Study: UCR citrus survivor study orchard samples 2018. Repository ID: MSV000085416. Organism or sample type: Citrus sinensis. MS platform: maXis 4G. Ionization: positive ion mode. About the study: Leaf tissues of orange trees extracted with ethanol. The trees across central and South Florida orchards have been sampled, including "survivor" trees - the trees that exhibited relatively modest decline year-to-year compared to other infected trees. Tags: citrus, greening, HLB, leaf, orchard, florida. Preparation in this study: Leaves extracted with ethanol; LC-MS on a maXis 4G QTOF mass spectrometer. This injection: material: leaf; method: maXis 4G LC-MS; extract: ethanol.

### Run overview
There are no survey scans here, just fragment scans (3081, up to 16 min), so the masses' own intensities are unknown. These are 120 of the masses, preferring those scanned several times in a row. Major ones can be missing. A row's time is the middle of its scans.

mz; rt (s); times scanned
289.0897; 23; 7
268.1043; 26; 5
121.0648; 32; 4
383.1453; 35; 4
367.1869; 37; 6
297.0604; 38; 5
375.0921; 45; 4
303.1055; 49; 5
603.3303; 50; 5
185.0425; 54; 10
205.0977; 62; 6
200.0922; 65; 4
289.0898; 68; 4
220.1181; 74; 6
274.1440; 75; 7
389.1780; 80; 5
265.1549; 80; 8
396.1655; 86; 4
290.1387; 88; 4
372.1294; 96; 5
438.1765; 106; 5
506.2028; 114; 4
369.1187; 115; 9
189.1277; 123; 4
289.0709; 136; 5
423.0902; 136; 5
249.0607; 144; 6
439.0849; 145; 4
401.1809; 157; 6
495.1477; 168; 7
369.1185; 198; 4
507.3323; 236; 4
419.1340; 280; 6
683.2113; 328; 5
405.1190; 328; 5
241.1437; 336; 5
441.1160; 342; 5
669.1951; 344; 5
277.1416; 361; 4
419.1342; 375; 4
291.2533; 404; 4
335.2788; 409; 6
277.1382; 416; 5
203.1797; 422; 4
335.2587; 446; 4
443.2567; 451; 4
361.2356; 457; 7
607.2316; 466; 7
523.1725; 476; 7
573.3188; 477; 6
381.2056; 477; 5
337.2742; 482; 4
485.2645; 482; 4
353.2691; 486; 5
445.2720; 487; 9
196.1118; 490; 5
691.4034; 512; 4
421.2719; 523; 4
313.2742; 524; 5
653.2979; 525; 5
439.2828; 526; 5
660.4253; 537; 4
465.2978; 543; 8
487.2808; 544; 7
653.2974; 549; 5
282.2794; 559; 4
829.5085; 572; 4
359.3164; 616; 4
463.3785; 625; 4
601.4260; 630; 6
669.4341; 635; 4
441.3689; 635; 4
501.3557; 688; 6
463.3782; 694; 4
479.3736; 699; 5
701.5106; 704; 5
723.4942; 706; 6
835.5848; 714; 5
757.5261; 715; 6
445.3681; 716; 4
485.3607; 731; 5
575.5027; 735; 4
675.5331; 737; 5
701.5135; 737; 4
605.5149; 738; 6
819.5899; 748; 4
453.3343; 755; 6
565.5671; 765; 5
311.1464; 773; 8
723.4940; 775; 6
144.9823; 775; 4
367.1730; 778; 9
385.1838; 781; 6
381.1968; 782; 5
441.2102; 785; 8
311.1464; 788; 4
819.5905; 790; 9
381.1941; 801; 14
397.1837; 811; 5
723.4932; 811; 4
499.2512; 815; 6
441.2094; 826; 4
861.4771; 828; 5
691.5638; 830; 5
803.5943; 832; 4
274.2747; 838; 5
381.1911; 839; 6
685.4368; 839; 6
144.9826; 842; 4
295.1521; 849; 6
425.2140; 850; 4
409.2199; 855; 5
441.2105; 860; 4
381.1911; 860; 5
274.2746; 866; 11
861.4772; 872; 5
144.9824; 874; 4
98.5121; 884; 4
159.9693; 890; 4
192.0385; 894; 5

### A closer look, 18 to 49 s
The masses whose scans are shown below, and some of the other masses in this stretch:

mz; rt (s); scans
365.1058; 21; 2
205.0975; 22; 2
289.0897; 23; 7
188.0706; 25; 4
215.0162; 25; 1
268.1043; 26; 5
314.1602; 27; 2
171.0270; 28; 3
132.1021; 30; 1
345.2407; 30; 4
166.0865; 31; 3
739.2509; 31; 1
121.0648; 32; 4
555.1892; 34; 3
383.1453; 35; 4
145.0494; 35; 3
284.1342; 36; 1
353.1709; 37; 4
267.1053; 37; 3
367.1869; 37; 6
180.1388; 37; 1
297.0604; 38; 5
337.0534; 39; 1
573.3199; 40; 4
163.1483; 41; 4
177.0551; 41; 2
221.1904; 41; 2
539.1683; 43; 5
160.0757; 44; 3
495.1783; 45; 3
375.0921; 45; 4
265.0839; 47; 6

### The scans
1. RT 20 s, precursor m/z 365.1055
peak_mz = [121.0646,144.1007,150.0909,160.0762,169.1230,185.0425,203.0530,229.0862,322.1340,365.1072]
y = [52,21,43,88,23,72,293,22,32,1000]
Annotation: Fragments: 203.0530 C6H12NaO6+, 185.0425 C6H10NaO5+, 169.1230 C10H17O2+, 121.0646 C8H9O+. The ion is C12H22NaO11+. Confidence 0.99. Class: Organooxygen compounds.

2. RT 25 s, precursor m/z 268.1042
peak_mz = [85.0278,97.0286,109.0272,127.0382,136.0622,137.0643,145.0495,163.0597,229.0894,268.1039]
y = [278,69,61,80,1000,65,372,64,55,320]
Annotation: Assigned product ions: 145.0495 C6H9O4+, 136.0622 C5H6N5+, 127.0382 C6H7O3+, 97.0286 C5H5O2+, 85.0278 C4H5O2+. Tentatively Adenosine, Nc1ncnc2c1ncn2C1OC(CO)C(O)C1O (C10H13N5O4, [M+H]+). Confidence 0.51.
Structure candidates for C10H13N5O4 [M+H]+, most likely first: Adenosine, Nc1ncnc2c1ncn2C1OC(CO)C(O)C1O (0.51) | other (0.49)

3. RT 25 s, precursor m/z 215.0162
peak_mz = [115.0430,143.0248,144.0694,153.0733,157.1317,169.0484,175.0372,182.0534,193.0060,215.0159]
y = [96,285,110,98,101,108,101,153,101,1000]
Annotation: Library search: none. No formula scored well.

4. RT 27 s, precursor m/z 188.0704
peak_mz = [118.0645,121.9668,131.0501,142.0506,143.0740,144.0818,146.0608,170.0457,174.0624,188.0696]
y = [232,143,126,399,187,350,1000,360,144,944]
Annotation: The ion is C11H10NO2+. A better scan would help confirm this.

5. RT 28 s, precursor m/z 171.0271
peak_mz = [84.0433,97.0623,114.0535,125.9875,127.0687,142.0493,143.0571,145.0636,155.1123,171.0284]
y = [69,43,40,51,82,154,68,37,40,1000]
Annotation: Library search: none. No formula scored well.

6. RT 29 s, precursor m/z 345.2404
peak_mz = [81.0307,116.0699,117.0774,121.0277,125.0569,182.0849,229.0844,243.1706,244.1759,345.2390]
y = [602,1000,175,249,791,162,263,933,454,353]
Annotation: Best ion formula, uncertain: C20H34NaO3+.

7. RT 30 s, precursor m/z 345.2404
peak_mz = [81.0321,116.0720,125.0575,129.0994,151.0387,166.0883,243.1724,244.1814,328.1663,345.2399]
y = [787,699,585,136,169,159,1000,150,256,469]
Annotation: Fragment formulas: 243.1724 C15H24NaO+, 125.0575 C5H10NaO2+. Best ion formula, uncertain: C20H34NaO3+.

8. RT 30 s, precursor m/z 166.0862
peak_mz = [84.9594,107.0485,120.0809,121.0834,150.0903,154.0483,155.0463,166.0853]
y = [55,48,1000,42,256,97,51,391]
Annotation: Likely formula C9H11NO2 ([M+H]+, ion C9H12NO2+). A better scan would help confirm this. Confidence 0.85.
Structure candidates, most likely first: Phenylalanine, NC(Cc1ccccc1)C(=O)O as [M+H]+ (0.23) | Cinnamic acid, O=C(O)C=Cc1ccccc1 as [M+NH4]+ (0.14) | other (0.63)

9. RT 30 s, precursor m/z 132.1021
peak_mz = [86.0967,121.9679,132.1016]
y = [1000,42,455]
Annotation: Likely formula C6H13NO2 ([M+H]+, ion C6H14NO2+). Confidence 0.93. Class: Carboxylic acids and derivatives. A better scan would help confirm this.
Structure candidates for C6H13NO2 [M+H]+, most likely first: Leucine, CC(C)CC(N)C(=O)O (0.45) | 2-(propylamino)propanoic acid, CCCNC(C)C(=O)O (0.04) | 2-(propan-2-ylamino)propanoic acid, CC(C)NC(C)C(=O)O (0.03) | other (0.48)

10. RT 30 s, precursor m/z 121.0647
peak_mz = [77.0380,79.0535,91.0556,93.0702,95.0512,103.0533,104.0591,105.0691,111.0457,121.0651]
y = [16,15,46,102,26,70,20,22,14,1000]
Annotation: The ion is C8H9O+. A better scan would help confirm this. Confidence 0.98.

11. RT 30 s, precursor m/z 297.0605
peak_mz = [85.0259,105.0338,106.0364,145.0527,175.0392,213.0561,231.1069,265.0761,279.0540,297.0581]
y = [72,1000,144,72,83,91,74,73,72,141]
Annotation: Best ion formula, uncertain: C13H13O8+. A better scan would help confirm this. Confidence 0.81.

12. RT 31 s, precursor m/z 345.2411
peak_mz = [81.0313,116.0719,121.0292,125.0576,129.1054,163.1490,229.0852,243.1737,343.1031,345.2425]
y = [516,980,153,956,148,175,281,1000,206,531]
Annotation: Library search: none. No formula scored well.

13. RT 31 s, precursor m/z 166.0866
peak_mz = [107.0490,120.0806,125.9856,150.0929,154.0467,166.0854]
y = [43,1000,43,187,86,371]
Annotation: The ion is C9H12NO2+. A better scan would help confirm this. Confidence 0.98.

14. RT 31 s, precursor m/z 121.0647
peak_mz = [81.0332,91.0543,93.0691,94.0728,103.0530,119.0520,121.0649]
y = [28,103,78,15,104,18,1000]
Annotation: The ion is C8H9O+. Confidence 1.00.

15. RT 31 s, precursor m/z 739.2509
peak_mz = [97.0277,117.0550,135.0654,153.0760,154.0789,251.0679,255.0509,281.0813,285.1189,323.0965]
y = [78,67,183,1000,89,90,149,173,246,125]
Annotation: Fragment formulas: 323.0965 C12H19O10+, 285.1189 C10H21O9+, 281.0813 C17H13O4+, 153.0760 C5H13O5+, 135.0654 C5H11O4+, 97.0277 C5H5O2+. Likely formula C27H46O23 ([M+H]+, ion C27H47O23+). Confidence 0.91. Class: Organooxygen compounds.
Structure candidates for C27H46O23 [M+H]+, most likely first: COC1C(C(=O)O)OC(OC2C(OC3COC(OC(CO)C(O)C(O)CO)C(O)C3O)OCC(OC3OCC(O)C(O)C3O)C2O)C(O)C1O (0.09) | COC1C(C(=O)O)OC(OC2C(OC3COC(OC4COC(OC(CO)C(O)C(O)CO)C(O)C4O)C(O)C3O)OCC(O)C2O)C(O)C1O (in silico) (0.05) | other (0.86)

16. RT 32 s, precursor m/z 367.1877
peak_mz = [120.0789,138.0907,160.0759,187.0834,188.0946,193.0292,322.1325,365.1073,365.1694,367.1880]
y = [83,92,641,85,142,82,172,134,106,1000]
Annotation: Likely formula C18H26N2O6 ([M+H]+, ion C18H27N2O6+). A better scan would help confirm this. Confidence 0.84.
Structure candidates for C18H26N2O6 [M+H]+, most likely first: CN(C)CCc1c[nH]c2ccc(OC3OC(CO)C(O)C(O)C3O)cc12 (0.43) | CN(C)CCc1c[nH]c2cc(OC3OC(CO)C(O)C(O)C3O)ccc12 (0.15) | other (0.42)

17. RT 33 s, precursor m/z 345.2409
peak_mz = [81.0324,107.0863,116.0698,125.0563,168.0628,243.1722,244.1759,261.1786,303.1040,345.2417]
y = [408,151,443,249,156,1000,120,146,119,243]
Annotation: Best ion formula, uncertain: C20H34NaO3+. A better scan would help confirm this.

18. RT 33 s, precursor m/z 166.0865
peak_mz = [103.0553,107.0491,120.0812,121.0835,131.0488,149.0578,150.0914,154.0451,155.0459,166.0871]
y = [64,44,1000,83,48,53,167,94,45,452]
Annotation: Likely formula C9H11NO2 ([M+H]+, ion C9H12NO2+). A better scan would help confirm this. Confidence 0.84.
Structure candidates, most likely first: Cinnamic acid, O=C(O)C=Cc1ccccc1 as [M+NH4]+ (0.19) | Phenylalanine, NC(Cc1ccccc1)C(=O)O as [M+H]+ (0.10) | other (0.71)

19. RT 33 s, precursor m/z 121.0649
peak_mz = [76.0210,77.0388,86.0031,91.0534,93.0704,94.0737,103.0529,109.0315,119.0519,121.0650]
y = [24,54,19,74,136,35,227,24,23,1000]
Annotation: The ion is C8H9O+. A better scan would help confirm this.

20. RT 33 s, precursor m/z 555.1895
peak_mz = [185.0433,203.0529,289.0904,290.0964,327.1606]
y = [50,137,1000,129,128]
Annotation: Best ion formula, uncertain: C20H36NaO16+.

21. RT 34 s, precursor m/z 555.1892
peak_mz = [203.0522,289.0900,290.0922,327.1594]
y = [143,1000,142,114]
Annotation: Best ion formula, uncertain: C20H36NaO16+. Confidence 0.78.

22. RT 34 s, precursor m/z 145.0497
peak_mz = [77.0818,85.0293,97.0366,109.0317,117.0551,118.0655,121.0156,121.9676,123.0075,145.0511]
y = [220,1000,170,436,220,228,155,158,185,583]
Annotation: Peaks explained: 117.0551 C5H9O3+, 85.0293 C4H5O2+. Best ion formula, uncertain: C6H9O4+.

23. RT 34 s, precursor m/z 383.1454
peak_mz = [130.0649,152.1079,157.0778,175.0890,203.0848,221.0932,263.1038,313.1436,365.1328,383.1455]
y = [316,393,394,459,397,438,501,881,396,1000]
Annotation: Best ion formula, uncertain: C17H23N2O8+. A better scan would help confirm this.

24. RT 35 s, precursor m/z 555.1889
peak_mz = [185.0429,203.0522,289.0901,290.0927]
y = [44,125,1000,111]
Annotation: Assigned product ions: 289.0901 C10H18NaO8+, 203.0522 C6H12NaO6+, 185.0429 C6H10NaO5+. Best ion formula, uncertain: C20H36NaO16+. Confidence 0.78.

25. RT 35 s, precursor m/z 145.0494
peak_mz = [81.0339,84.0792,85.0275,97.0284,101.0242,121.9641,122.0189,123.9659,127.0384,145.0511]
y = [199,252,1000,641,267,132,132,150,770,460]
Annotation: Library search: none. No formula scored well. Precursor loses H2O to 127.0384, C2H4O2 to 85.0275, CH2O2 + H2O to 81.0339. Fragments with one fitting formula: 97.0284 C5H5O2+, 81.0339 C5H5O+.

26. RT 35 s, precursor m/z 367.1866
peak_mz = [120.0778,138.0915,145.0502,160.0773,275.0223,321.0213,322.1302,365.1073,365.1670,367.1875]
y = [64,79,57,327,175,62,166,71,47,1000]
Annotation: The ion is C18H27N2O6+. A better scan would help confirm this.

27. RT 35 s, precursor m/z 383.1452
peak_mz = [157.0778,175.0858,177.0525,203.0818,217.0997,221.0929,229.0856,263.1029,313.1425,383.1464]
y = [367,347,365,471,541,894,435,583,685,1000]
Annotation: The ion is C17H23N2O8+. A better scan would help confirm this.

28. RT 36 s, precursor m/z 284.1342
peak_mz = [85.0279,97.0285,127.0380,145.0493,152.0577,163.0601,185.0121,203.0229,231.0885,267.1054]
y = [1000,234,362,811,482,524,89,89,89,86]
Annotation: Likely formula C10H18O8 ([M+NH4]+, ion C10H22NO8+). This ion alone may not settle the call. Confidence 0.86.

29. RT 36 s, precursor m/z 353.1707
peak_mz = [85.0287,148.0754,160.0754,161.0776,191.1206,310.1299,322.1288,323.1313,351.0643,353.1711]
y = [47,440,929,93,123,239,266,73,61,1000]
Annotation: Tentatively CNCCc1c[nH]c2ccc(OC3OC(CO)C(O)C(O)C3O)cc12 or a related isomer (C17H24N2O6, [M+H]+). Confidence 0.62. Class: Organooxygen compounds.

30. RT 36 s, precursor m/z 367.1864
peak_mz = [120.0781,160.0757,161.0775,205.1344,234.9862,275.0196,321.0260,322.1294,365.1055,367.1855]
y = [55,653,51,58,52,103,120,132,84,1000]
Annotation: Best ion formula, uncertain: C18H27N2O6+. Confidence 0.84.
Structure candidates for C18H26N2O6 [M+H]+, most likely first: CN(C)CCc1c[nH]c2ccc(OC3OC(CO)C(O)C(O)C3O)cc12 (0.14) | CN(C)CCc1c[nH]c2cccc(OC3(CO)OC(CO)C(O)C3O)c12 (0.05) | other (0.81)

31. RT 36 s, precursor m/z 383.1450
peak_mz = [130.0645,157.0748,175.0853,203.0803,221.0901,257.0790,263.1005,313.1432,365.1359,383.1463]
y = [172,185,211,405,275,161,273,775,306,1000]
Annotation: The ion is C17H23N2O8+. A better scan would help confirm this.

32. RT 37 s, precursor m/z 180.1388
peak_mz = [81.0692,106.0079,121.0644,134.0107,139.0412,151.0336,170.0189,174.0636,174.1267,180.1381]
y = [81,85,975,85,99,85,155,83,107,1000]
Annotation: Best ion formula, uncertain: C11H18NO+. Confidence 0.87.

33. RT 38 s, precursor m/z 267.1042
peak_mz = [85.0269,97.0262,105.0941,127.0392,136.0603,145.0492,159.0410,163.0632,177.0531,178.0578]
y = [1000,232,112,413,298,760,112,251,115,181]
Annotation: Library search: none. No formula scored well. Fragments with one fitting formula: 127.0392 C6H7O3+.

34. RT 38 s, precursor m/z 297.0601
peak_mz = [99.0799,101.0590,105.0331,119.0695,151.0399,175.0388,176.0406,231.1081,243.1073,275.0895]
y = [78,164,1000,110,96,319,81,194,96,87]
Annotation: Best ion formula, uncertain: C13H13O8+. A better scan would help confirm this. Confidence 0.80.

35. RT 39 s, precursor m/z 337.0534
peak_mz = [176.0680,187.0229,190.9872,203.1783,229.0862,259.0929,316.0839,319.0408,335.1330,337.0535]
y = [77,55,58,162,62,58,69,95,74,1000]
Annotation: The ion is C13H14NaO9+. This ion alone may not settle the call.

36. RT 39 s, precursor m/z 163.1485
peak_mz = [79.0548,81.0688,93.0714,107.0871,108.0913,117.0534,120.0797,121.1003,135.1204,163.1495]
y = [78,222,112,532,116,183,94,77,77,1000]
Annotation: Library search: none. No formula scored well. Precursor loses C3H6 to 121.1003. Fragments with one fitting formula: 79.0548 C6H7+.

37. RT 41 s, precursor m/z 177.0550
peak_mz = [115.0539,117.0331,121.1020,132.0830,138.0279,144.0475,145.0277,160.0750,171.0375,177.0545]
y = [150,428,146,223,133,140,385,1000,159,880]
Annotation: Best ion formula, uncertain: C10H9O3+. May be an in-source fragment.

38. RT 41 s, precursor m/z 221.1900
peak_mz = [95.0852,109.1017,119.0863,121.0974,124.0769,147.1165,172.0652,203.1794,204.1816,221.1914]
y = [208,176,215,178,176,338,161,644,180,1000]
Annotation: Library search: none. No formula scored well. Precursor loses H2O to 203.1794. Fragments with one fitting formula: 147.1165 C11H15+, 109.1017 C8H13+, 95.0852 C7H11+.

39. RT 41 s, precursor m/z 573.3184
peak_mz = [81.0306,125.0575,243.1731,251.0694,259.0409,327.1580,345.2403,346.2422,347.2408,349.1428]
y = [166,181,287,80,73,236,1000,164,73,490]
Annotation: Best ion formula, uncertain: C34H46NaO6+. Confidence 0.57.

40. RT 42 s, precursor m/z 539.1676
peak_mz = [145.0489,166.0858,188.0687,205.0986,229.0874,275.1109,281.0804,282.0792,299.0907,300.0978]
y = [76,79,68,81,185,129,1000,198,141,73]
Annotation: Best ion formula, uncertain: C30H28NaO8+. Confidence 0.87.

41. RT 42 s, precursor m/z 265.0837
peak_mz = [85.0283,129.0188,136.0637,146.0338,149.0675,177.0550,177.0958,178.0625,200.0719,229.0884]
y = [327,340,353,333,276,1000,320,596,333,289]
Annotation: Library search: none. No formula scored well. Fragments with one fitting formula: 129.0188 C5H5O4+, 85.0283 C4H5O2+.

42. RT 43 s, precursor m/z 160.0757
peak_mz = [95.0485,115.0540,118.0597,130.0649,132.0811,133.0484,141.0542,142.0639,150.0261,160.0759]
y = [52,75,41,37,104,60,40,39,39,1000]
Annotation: Likely formula C10H9NO ([M+H]+, ion C10H10NO+).

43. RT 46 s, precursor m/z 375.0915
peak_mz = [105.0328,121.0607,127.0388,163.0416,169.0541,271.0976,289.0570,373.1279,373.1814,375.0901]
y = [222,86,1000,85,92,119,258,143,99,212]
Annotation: Best ion formula, uncertain: C15H19O11+. A better scan would help confirm this. Confidence 0.78.

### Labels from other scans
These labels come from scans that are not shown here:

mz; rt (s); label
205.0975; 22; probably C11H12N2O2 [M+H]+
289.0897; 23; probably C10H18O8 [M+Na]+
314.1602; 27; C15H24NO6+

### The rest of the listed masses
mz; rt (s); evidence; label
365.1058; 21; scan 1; C12H22NaO11+
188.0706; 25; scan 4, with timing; probably [M+H-NH3]+ of the molecule that gives 205.0975 (C11H12N2O2)
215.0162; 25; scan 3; not assigned
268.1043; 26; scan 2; tentatively Adenosine, C10H13N5O4 [M+H]+
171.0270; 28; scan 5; not assigned
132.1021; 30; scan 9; probably C6H13NO2 [M+H]+
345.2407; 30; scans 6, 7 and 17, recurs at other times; tentatively C20H34NaO3+ (perhaps background, or a peak's tail)
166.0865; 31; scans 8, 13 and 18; probably C9H11NO2 [M+H]+
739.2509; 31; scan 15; probably C27H46O23 [M+H]+
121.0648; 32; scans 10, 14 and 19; probably C8H9O+
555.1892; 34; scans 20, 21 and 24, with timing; probably [2M+Na]+ of the molecule that gives 284.1342 (C10H18O8)
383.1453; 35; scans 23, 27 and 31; tentatively C17H23N2O8+
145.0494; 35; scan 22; tentatively C6H9O4+
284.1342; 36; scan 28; probably C10H18O8 [M+NH4]+
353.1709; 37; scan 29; tentatively CNCCc1c[nH]c2ccc(OC3OC(CO)C(O)C(O)C3O)cc12 or an isomer, C17H24N2O6 [M+H]+
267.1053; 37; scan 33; not assigned
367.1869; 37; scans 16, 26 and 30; probably C18H26N2O6 [M+H]+
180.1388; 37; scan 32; tentatively C11H18NO+
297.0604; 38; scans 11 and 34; tentatively C13H13O8+
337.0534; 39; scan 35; probably C13H14NaO9+
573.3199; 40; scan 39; tentatively C34H46NaO6+
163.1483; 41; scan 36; not assigned
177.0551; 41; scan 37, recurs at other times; tentatively C10H9O3+ (perhaps background, or a peak's tail)
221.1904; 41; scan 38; not assigned
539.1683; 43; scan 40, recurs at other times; tentatively C30H28NaO8+ (perhaps background, or a peak's tail)
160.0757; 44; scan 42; probably C10H9NO [M+H]+
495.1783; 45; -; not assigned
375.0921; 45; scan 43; tentatively C15H19O11+
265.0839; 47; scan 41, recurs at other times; not assigned (perhaps background, or a peak's tail)

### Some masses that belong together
- At 22 s, 2 masses probably come from one molecule, C11H12N2O2: 205.0975 [M+H]+ and 188.0706 [M+H-NH3]+.
- At 36 s, 2 masses probably come from one molecule, C10H18O8: 284.1342 [M+NH4]+ and 555.1892 [2M+Na]+.